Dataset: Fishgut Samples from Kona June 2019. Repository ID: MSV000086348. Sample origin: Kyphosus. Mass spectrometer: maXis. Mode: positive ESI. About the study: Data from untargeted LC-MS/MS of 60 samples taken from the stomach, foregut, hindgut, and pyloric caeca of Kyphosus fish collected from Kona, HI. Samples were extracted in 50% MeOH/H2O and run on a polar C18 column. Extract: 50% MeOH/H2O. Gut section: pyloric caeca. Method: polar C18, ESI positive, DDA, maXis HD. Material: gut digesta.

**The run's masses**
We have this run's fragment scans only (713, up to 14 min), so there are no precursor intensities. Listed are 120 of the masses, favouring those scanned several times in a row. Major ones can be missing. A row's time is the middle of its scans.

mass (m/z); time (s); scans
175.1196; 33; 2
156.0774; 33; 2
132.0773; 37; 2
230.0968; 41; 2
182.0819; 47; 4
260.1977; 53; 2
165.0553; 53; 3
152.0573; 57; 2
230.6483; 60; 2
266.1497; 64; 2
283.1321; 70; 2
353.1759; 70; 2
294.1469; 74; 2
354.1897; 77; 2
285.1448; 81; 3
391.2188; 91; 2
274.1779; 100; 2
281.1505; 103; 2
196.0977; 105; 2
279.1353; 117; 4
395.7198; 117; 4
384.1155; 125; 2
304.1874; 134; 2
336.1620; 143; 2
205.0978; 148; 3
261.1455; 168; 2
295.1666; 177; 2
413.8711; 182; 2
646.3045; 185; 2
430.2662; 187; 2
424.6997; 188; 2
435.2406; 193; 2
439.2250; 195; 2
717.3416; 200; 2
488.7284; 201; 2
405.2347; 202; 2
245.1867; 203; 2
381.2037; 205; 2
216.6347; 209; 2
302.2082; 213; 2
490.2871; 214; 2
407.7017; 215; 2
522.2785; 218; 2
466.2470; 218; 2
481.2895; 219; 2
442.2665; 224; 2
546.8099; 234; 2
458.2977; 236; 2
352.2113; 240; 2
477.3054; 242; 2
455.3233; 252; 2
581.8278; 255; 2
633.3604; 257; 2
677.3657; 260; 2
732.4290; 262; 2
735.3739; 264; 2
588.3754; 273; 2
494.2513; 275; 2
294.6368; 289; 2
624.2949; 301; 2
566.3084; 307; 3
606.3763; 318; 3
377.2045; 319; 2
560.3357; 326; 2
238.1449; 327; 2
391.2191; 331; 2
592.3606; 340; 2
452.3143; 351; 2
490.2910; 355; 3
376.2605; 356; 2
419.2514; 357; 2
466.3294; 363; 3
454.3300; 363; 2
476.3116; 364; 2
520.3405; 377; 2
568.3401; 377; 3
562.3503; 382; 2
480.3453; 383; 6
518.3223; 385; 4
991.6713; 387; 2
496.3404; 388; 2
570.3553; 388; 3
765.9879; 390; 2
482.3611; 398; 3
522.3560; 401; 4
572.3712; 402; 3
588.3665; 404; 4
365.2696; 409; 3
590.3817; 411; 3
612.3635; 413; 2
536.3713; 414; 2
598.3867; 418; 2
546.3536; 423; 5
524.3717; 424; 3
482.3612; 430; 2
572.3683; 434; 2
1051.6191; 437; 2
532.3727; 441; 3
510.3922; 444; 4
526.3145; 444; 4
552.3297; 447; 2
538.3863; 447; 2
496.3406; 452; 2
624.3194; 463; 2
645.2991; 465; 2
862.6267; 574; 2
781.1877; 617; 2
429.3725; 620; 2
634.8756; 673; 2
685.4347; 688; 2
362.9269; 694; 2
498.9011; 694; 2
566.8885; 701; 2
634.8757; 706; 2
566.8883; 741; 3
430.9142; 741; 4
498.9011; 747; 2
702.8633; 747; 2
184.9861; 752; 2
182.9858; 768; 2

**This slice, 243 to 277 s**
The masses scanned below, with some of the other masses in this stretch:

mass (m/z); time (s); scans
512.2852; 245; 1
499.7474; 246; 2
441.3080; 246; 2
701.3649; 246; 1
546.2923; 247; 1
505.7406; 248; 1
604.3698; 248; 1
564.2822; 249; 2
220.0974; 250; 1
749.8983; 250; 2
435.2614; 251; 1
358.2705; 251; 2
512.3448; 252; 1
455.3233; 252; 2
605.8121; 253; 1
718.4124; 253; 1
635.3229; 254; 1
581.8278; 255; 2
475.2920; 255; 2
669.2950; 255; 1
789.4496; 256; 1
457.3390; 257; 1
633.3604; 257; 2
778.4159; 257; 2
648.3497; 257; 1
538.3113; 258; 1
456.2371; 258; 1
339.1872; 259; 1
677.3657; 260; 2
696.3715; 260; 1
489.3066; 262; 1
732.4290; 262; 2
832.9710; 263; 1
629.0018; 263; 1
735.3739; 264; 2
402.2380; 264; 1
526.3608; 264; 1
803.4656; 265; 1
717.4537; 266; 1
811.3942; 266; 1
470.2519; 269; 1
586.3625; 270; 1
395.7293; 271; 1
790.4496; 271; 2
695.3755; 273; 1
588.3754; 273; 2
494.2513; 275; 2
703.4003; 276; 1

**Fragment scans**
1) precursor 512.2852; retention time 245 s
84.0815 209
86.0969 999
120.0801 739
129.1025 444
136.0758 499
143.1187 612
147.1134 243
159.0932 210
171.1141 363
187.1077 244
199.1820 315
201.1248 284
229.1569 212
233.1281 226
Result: By mass alone: 147.1134 C6H15N2O2+, 143.1187 C7H15N2O+, 86.0969 C5H12N+, 84.0815 C5H10N+. Often a marker: 86.0969 (leucine or isoleucine immonium), 84.0815 (lysine or pipecolate immonium); isomers are possible. No confident formula. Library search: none.

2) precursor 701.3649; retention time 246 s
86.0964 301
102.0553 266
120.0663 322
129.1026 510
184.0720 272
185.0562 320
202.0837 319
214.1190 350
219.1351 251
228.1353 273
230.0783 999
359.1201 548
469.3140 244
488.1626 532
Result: By mass alone: 102.0553 C4H8NO2+, 86.0964 C5H12N+. No confident formula. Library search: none.

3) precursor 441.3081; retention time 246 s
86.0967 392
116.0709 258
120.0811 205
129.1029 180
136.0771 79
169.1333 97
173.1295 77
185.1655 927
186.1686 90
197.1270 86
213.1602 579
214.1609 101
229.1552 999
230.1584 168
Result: C22H41N4O5+; most likely C22H40N4O5 as [M+H]+. No structure assigned.
Peak formulas, by exact mass: m/z 86.0967 C5H12N+ | m/z 116.0709 C5H10NO2+ | m/z 136.0771 C8H10NO+ | m/z 169.1333 C9H17N2O+ | m/z 173.1295 C8H17N2O2+ | m/z 185.1655 C10H21N2O+ | m/z 213.1602 C11H21N2O2+ | m/z 229.1552 C11H21N2O3+

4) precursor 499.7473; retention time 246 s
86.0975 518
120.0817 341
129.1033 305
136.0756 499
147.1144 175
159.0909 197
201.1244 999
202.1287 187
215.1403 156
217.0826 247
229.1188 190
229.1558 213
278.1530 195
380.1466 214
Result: By mass alone: 86.0975 C5H12N+. Often a marker: 86.0975 (leucine or isoleucine immonium); isomers are possible. No confident formula. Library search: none.

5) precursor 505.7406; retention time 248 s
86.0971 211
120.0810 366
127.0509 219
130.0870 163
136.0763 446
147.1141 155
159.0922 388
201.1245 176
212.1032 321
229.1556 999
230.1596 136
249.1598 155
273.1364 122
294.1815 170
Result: By mass alone: 159.0922 C10H11N2+, 136.0763 C8H10NO+, 130.0870 C6H12NO2+, 127.0509 C5H7N2O2+, 86.0971 C5H12N+. Often a marker: 159.0922 (tryptophan immonium), 136.0763 (tyrosine immonium), 86.0971 (leucine or isoleucine immonium); isomers are possible. No confident formula. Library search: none.

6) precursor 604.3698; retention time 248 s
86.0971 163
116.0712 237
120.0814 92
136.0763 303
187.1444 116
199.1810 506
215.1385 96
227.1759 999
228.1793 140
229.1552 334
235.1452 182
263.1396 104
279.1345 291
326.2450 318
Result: [M+H]+ of C31H49N5O7; a weak lead is CC(C)CC(NC(=O)C(NC(=O)C(N)Cc1ccc(O)cc1)C(C)C)C(=O)NC(CC(C)C)C(=O)N1CCCC1C(=O)O or something close to it. Class: Polypeptides.
Peak formulas, by exact mass: m/z 86.0971 C5H12N+ | m/z 116.0712 C5H10NO2+ | m/z 136.0763 C8H10NO+ | m/z 187.1444 C9H19N2O2+ | m/z 199.1810 C11H23N2O+ | m/z 227.1759 C12H23N2O2+ | m/z 229.1552 C11H21N2O3+ | m/z 235.1452 C13H19N2O2+ | m/z 263.1396 C14H19N2O3+ | m/z 279.1345 C14H19N2O4+ | m/z 326.2450 C17H32N3O3+

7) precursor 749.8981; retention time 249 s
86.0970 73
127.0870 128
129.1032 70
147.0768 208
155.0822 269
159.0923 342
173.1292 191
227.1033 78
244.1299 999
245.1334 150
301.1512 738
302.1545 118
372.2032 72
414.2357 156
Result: By mass alone: 159.0923 C10H11N2+, 147.0768 C5H11N2O3+, 86.0970 C5H12N+. Often a marker: 159.0923 (tryptophan immonium); isomers are possible. No confident formula. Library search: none.

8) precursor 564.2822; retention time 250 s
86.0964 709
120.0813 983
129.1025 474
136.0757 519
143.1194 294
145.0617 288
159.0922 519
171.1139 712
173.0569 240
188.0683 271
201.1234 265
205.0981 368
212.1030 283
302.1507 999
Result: Best ion formula, uncertain: C30H38N5O6+.
Peak formulas, by exact mass: m/z 86.0964 C5H12N+ | m/z 136.0757 C8H10NO+ | m/z 143.1194 C7H15N2O+ | m/z 145.0617 C5H9N2O3+ | m/z 159.0922 C10H11N2+ | m/z 171.1139 C8H15N2O2+ | m/z 173.0569 C6H9N2O4+ | m/z 201.1234 C9H17N2O3+ | m/z 205.0981 C11H13N2O2+ | m/z 212.1030 C9H14N3O3+ | m/z 302.1507 C16H20N3O3+

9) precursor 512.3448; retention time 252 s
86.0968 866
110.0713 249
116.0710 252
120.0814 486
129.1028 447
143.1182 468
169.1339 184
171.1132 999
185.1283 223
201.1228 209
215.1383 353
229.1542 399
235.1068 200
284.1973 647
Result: C25H46N5O6+; most likely C25H45N5O6 as [M+H]+. No structure assigned.
Peak formulas, by exact mass: m/z 86.0968 C5H12N+ | m/z 110.0713 C5H8N3+ | m/z 116.0710 C5H10NO2+ | m/z 143.1182 C7H15N2O+ | m/z 169.1339 C9H17N2O+ | m/z 171.1132 C8H15N2O2+ | m/z 185.1283 C9H17N2O2+ | m/z 284.1973 C14H26N3O3+

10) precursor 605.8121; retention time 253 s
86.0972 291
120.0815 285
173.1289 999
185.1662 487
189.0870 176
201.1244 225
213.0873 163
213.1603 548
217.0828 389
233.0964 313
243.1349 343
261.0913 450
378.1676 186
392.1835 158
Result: By mass alone: 86.0972 C5H12N+. Often a marker: 86.0972 (leucine or isoleucine immonium); isomers are possible. No confident formula. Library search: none.

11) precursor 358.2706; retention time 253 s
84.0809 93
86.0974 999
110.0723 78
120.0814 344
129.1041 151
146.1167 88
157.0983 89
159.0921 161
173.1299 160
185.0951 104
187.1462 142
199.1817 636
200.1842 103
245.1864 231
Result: C18H36N3O4+; most likely C18H35N3O4 as [M+H]+. No structure assigned.
Peak formulas, by exact mass: m/z 84.0809 C5H10N+ | m/z 86.0974 C5H12N+ | m/z 110.0723 C5H8N3+ | m/z 157.0983 C7H13N2O2+ | m/z 159.0921 C10H11N2+ | m/z 173.1299 C8H17N2O2+ | m/z 199.1817 C11H23N2O+ | m/z 245.1864 C12H25N2O3+
Structure candidates for C18H35N3O4 [M+H]+, most likely first: Leu-leu-leu, CC(C)CC(N)C(=O)NC(CC(C)C)C(=O)NC(CC(C)C)C(=O)O 13% | Leu-Leu-Ile, CCC(C)C(NC(=O)C(CC(C)C)NC(=O)C(N)CC(C)C)C(=O)O 4% | Ile-Ile-Ile, CCC(C)C(N)C(=O)NC(C(=O)NC(C(=O)O)C(C)CC)C(C)CC 3% | not listed 80%

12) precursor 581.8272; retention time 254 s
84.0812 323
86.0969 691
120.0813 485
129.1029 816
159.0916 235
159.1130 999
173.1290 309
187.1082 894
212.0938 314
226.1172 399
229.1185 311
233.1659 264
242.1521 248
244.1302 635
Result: By mass alone: 159.0916 C10H11N2+, 86.0969 C5H12N+, 84.0812 C5H10N+. Often a marker: 159.0916 (tryptophan immonium), 86.0969 (leucine or isoleucine immonium), 84.0812 (lysine or pipecolate immonium); isomers are possible. No confident formula. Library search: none.

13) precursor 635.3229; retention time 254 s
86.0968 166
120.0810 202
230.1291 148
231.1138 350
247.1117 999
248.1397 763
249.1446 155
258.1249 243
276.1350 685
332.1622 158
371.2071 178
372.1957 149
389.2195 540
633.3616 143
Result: By mass alone: 86.0968 C5H12N+. Often a marker: 86.0968 (leucine or isoleucine immonium); isomers are possible. No confident formula. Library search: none.

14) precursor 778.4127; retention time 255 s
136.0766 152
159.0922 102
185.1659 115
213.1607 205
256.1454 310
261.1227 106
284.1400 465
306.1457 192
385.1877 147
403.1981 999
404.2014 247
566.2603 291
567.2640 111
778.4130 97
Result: [M+H]+ of C40H55N7O9; a weak lead is CCC(C)C(N)C(=O)NC(C(=O)NC(Cc1ccc(O)cc1)C(=O)N1CCCC1C(=O)NC(Cc1c[nH]c2ccccc12)C(=O)NC(C(=O)O)C(C)O)C(C)C or something close to it. Class: Polypeptides.
Peak formulas, by exact mass: m/z 136.0766 C8H10NO+ | m/z 159.0922 C10H11N2+ | m/z 185.1659 C10H21N2O+ | m/z 213.1607 C11H21N2O2+ | m/z 256.1454 C15H18N3O+ | m/z 284.1400 C16H18N3O2+ | m/z 306.1457 C15H20N3O4+ | m/z 778.4130 C40H56N7O9+ (precursor)
Structure candidates for C40H55N7O9 [M+H]+, most likely first: CCC(C)C(N)C(=O)NC(C(=O)NC(Cc1ccc(O)cc1)C(=O)N1CCCC1C(=O)NC(Cc1c[nH]c2ccccc12)C(=O)NC(C(=O)O)C(C)O)C(C)C 23% | not listed 77%

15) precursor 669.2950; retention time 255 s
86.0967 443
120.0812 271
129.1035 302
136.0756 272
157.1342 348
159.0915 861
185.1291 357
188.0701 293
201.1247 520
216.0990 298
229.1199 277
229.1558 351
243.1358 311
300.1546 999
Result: By mass alone: 159.0915 C10H11N2+, 86.0967 C5H12N+. Often a marker: 159.0915 (tryptophan immonium), 86.0967 (leucine or isoleucine immonium); isomers are possible. No confident formula. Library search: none.

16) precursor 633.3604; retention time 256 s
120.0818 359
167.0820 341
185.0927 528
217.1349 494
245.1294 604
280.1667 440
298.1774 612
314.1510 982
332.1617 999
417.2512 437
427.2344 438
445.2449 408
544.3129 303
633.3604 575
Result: C31H49N6O8+; most likely C31H48N6O8 as [M+H]+. No structure assigned. Class: Polypeptides.
Peak formulas, by exact mass: m/z 167.0820 C8H11N2O2+ | m/z 185.0927 C8H13N2O3+ | m/z 217.1349 C13H17N2O+ | m/z 245.1294 C14H17N2O2+ | m/z 280.1667 C14H22N3O3+ | m/z 298.1774 C14H24N3O4+ | m/z 314.1510 C17H20N3O3+ | m/z 332.1617 C17H22N3O4+ | m/z 544.3129 C28H42N5O6+ (loss of C3H7NO2) | m/z 633.3604 C31H49N6O8+ (precursor)

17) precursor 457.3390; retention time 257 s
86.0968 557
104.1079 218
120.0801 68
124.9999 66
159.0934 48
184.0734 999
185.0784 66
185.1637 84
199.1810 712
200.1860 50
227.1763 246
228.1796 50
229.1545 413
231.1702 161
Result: By mass alone: 104.1079 C5H14NO+, 86.0968 C5H12N+. Often a marker: 104.1079 (choline); isomers are possible. No confident formula. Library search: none.

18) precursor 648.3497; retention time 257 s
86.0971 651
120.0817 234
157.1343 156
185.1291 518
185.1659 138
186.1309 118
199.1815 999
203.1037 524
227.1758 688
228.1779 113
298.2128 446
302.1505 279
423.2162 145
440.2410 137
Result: By mass alone: 157.1343 C8H17N2O+, 86.0971 C5H12N+. Often a marker: 86.0971 (leucine or isoleucine immonium); isomers are possible. No confident formula. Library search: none.

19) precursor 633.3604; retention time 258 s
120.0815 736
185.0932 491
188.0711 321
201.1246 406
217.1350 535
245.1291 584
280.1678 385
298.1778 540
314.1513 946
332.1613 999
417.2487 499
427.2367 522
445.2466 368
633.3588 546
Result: No confident formula. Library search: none.

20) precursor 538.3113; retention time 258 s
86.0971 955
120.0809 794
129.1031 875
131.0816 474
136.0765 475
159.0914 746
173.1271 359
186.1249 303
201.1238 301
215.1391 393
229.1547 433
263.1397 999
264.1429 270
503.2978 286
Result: By mass alone: 136.0765 C8H10NO+, 131.0816 C5H11N2O2+, 86.0971 C5H12N+. Often a marker: 136.0765 (tyrosine immonium), 86.0971 (leucine or isoleucine immonium); isomers are possible. No confident formula. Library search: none.

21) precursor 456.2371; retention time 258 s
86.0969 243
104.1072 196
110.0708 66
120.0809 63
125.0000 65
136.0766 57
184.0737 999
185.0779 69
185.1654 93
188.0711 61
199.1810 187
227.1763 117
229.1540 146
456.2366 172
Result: Tentatively the lipid LPC 11:1;O2 (C19H38NO9P, [M+H]+).
Peak formulas, by exact mass: m/z 86.0969 C5H12N+ | m/z 104.1072 C5H14NO+ | m/z 125.0000 C2H6O4P+ | m/z 136.0766 C8H10NO+ | m/z 184.0737 C5H15NO4P+ | m/z 188.0711 C11H10NO2+ | m/z 456.2366 C19H39NO9P+ (precursor)

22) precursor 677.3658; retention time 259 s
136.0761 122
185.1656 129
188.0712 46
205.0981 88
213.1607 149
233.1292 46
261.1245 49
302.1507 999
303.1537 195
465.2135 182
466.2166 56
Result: C36H49N6O7+; most likely C36H48N6O7 as [M+H]+. No structure assigned. Class: Polypeptides.
Peak formulas, by exact mass: m/z 136.0761 C8H10NO+ | m/z 185.1656 C10H21N2O+ | m/z 188.0712 C11H10NO2+ | m/z 205.0981 C11H13N2O2+ | m/z 213.1607 C11H21N2O2+ | m/z 233.1292 C13H17N2O2+ | m/z 261.1245 C14H17N2O3+ | m/z 302.1507 C16H20N3O3+
Structure candidates for C36H48N6O7 [M+H]+, most likely first: CCC(C)C(N)C(=O)NC(C(=O)NC(Cc1ccc(O)cc1)C(=O)N1CCCC1C(=O)NC(Cc1c[nH]c2ccccc12)C(=O)O)C(C)C 20% | CCC(C)C(NC(=O)C(N)C(C)C)C(=O)NC(Cc1ccc(O)cc1)C(=O)N1CCCC1C(=O)NC(Cc1c[nH]c2ccccc12)C(=O)O (in silico) 13% | not listed 67%

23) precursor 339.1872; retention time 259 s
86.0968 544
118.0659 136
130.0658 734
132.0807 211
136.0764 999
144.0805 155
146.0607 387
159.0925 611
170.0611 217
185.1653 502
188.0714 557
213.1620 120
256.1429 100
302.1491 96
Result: By mass alone: 159.0925 C10H11N2+, 144.0805 C10H10N+, 136.0764 C8H10NO+, 132.0807 C9H10N+, 130.0658 C9H8N+, 118.0659 C8H8N+, 86.0968 C5H12N+. Often a marker: 159.0925 (tryptophan immonium), 136.0764 (tyrosine immonium), 130.0658 (indole methylene); isomers are possible. No confident formula. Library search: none.

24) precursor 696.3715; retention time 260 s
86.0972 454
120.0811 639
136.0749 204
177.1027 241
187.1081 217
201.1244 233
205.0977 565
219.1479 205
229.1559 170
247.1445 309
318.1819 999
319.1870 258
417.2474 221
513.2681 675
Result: By mass alone: 86.0972 C5H12N+. Often a marker: 86.0972 (leucine or isoleucine immonium); isomers are possible. No confident formula. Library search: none.

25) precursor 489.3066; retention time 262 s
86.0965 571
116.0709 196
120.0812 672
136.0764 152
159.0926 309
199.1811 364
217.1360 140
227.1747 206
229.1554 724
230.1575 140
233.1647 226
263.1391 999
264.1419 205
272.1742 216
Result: C26H41N4O5+; most likely C26H40N4O5 as [M+H]+. No structure assigned.
Peak formulas, by exact mass: m/z 86.0965 C5H12N+ | m/z 116.0709 C5H10NO2+ | m/z 136.0764 C8H10NO+ | m/z 159.0926 C10H11N2+ | m/z 199.1811 C11H23N2O+ | m/z 229.1554 C11H21N2O3+ | m/z 233.1647 C14H21N2O+ | m/z 263.1391 C14H19N2O3+

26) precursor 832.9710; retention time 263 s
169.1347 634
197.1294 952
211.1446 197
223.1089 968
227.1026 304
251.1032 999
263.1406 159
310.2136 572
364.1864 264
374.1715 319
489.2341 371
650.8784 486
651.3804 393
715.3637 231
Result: By mass alone: 169.1347 C9H17N2O+. No confident formula. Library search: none.

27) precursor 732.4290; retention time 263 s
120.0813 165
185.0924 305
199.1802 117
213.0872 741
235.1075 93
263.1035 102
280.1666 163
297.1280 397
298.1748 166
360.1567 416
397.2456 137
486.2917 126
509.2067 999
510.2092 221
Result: Best ion formula, uncertain: C36H58N7O9+.
Peak formulas, by exact mass: m/z 185.0924 C8H13N2O3+ | m/z 213.0872 C9H13N2O4+ | m/z 263.1035 C13H15N2O4+ | m/z 280.1666 C14H22N3O3+ | m/z 297.1280 C22H17O+

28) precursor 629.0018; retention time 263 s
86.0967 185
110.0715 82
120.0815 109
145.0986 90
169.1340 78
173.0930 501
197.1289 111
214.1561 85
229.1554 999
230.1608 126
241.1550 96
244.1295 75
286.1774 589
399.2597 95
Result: By mass alone: 110.0715 C5H8N3+, 86.0967 C5H12N+. Often a marker: 86.0967 (leucine or isoleucine immonium); isomers are possible. No confident formula. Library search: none.

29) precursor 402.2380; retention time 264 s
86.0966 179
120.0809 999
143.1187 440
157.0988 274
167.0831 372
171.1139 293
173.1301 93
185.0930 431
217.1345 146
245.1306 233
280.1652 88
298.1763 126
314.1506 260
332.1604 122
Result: By mass alone: 143.1187 C7H15N2O+, 86.0966 C5H12N+. No confident formula. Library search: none.

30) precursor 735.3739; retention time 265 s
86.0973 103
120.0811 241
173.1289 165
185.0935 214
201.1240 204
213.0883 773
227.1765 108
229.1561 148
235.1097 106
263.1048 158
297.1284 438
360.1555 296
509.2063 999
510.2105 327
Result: C35H55N6O9S+; most likely C35H54N6O9S as [M+H]+. No structure assigned. Class: Polypeptides.
Peak formulas, by exact mass: m/z 86.0973 C5H12N+ | m/z 173.1289 C8H17N2O2+ | m/z 185.0935 C8H13N2O3+ | m/z 201.1240 C9H17N2O3+ | m/z 227.1765 C12H23N2O2+ | m/z 229.1561 C11H21N2O3+ | m/z 235.1097 C12H15N2O3+
Structure candidates for C35H54N6O9S [M+H]+, most likely first: CCC(C)C(NC(=O)C(N)CC(C)C)C(=O)N1CCCC1C(=O)NC(CC(=O)O)C(=O)NC(Cc1ccccc1)C(=O)NC(CCSC)C(=O)O (in silico) 7% | CCC(C)C(N)C(=O)NC(C(=O)N1CCCC1C(=O)NC(CC(=O)O)C(=O)NC(Cc1ccccc1)C(=O)NC(CCSC)C(=O)O)C(C)CC (in silico) 5% | not listed 88%

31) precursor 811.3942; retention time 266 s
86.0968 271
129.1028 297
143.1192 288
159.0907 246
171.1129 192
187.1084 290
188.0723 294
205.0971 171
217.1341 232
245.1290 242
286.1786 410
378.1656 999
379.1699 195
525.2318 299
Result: By mass alone: 143.1192 C7H15N2O+, 86.0968 C5H12N+. Often a marker: 86.0968 (leucine or isoleucine immonium); isomers are possible. No confident formula. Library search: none.

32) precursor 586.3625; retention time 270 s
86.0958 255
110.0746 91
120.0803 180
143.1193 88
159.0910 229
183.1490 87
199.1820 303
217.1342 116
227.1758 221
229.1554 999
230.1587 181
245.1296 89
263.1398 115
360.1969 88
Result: Best ion formula, uncertain: C31H48N5O6+. This spectrum alone may not be enough to confirm it.
Peak formulas, by exact mass: m/z 143.1193 C7H15N2O+ | m/z 199.1820 C11H23N2O+ | m/z 217.1342 C13H17N2O+ | m/z 227.1758 C12H23N2O2+ | m/z 229.1554 C11H21N2O3+ | m/z 245.1296 C14H17N2O2+ | m/z 263.1398 C14H19N2O3+

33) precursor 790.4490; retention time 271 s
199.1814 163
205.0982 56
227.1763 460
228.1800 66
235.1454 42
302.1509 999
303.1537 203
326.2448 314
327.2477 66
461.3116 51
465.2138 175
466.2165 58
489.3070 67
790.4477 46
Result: [M+H]+ of C42H59N7O8; a weak lead is CCC(C)C(NC(=O)C(N)CC(C)C)C(=O)NC(C(=O)NC(Cc1ccc(O)cc1)C(=O)N1CCCC1C(=O)NC(Cc1c[nH]c2ccccc12)C(=O)O)C(C)C or something close to it. Class: Polypeptides.
Peak formulas, by exact mass: m/z 199.1814 C11H23N2O+ | m/z 205.0982 C11H13N2O2+ | m/z 227.1763 C12H23N2O2+ | m/z 235.1454 C13H19N2O2+ | m/z 302.1509 C16H20N3O3+ | m/z 326.2448 C17H32N3O3+ | m/z 790.4477 C42H60N7O8+ (precursor)
Structure candidates for C42H59N7O8 [M+H]+, most likely first: CCC(C)C(NC(=O)C(N)CC(C)C)C(=O)NC(C(=O)NC(Cc1ccc(O)cc1)C(=O)N1CCCC1C(=O)NC(Cc1c[nH]c2ccccc12)C(=O)O)C(C)C 31% | not listed 69%

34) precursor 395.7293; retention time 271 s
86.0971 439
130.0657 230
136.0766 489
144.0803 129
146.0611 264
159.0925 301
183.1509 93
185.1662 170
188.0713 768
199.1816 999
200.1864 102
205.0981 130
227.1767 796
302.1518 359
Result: By mass alone: 159.0925 C10H11N2+, 136.0766 C8H10NO+, 130.0657 C9H8N+, 86.0971 C5H12N+. Often a marker: 159.0925 (tryptophan immonium), 136.0766 (tyrosine immonium), 130.0657 (indole methylene); isomers are possible. No confident formula. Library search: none.

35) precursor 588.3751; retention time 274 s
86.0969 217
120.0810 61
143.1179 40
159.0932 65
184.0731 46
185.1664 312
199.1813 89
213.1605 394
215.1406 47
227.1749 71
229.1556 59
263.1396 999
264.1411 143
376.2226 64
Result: C31H50N5O6+; most likely C31H49N5O6 as [M+H]+. No structure assigned. Class: Polypeptides.
Peak formulas, by exact mass: m/z 86.0969 C5H12N+ | m/z 143.1179 C7H15N2O+ | m/z 159.0932 C10H11N2+ | m/z 185.1664 C10H21N2O+ | m/z 199.1813 C11H23N2O+ | m/z 213.1605 C11H21N2O2+ | m/z 215.1406 C10H19N2O3+ | m/z 229.1556 C11H21N2O3+ | m/z 263.1396 C14H19N2O3+
Structure candidates for C31H49N5O6 [M+H]+, most likely first: CCC(C)C(NC(=O)C(N)C(C)C)C(=O)NC(C(=O)N1CCCC1C(=O)NC(Cc1ccccc1)C(=O)O)C(C)CC (in silico) 11% | not listed 89%

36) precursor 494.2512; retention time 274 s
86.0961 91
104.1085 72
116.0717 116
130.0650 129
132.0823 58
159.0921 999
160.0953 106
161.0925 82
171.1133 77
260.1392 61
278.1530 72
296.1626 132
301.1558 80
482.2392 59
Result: By mass alone: 161.0925 C6H13N2O3+, 159.0921 C10H11N2+, 130.0650 C9H8N+, 116.0717 C5H10NO2+, 86.0961 C5H12N+. Often a marker: 159.0921 (tryptophan immonium); isomers are possible. No confident formula. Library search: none.

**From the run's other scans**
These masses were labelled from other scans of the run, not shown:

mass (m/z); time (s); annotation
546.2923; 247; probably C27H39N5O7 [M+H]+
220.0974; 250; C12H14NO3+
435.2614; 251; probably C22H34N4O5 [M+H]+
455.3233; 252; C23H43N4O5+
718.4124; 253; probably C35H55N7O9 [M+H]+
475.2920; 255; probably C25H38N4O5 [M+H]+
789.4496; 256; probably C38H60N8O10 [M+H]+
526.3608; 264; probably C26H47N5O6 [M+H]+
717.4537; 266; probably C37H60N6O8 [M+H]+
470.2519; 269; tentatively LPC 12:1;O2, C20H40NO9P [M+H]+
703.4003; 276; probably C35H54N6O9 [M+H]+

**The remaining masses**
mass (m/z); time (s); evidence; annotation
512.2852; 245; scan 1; no label
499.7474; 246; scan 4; no label
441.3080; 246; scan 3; probably C22H40N4O5 [M+H]+
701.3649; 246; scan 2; no label
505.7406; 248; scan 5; no label
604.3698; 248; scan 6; tentatively CC(C)CC(NC(=O)C(NC(=O)C(N)Cc1ccc(O)cc1)C(C)C)C(=O)NC(CC(C)C)C(=O)N1CCCC1C(=O)O or an isomer, C31H49N5O7 [M+H]+
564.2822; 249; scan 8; tentatively C30H38N5O6+
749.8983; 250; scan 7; no label
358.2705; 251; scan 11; probably C18H35N3O4 [M+H]+
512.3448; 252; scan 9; probably C25H45N5O6 [M+H]+
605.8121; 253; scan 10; no label
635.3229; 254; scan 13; no label
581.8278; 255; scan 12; no label
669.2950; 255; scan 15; no label
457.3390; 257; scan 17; no label
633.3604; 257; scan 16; probably C31H48N6O8 [M+H]+
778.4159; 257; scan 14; tentatively CCC(C)C(N)C(=O)NC(C(=O)NC(Cc1ccc(O)cc1)C(=O)N1CCCC1C(=O)NC(Cc1c[nH]c2ccccc12)C(=O)NC(C(=O)O)C(C)O)C(C)C or an isomer, C40H55N7O9 [M+H]+
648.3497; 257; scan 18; no label
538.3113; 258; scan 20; no label
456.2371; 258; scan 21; tentatively LPC 11:1;O2, C19H38NO9P [M+H]+
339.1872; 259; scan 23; no label
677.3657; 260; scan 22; probably C36H48N6O7 [M+H]+
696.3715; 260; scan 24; no label
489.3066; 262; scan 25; probably C26H40N4O5 [M+H]+
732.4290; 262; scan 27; tentatively C36H58N7O9+
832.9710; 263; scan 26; no label
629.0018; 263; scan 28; no label
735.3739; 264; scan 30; probably C35H54N6O9S [M+H]+
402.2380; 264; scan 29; no label
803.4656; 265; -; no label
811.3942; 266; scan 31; no label
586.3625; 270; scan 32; tentatively C31H48N5O6+
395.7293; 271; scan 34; no label
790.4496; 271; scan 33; tentatively CCC(C)C(NC(=O)C(N)CC(C)C)C(=O)NC(C(=O)NC(Cc1ccc(O)cc1)C(=O)N1CCCC1C(=O)NC(Cc1c[nH]c2ccccc12)C(=O)O)C(C)C or an isomer, C42H59N7O8 [M+H]+
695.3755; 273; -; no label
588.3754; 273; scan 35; probably C31H49N5O6 [M+H]+
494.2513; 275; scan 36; no label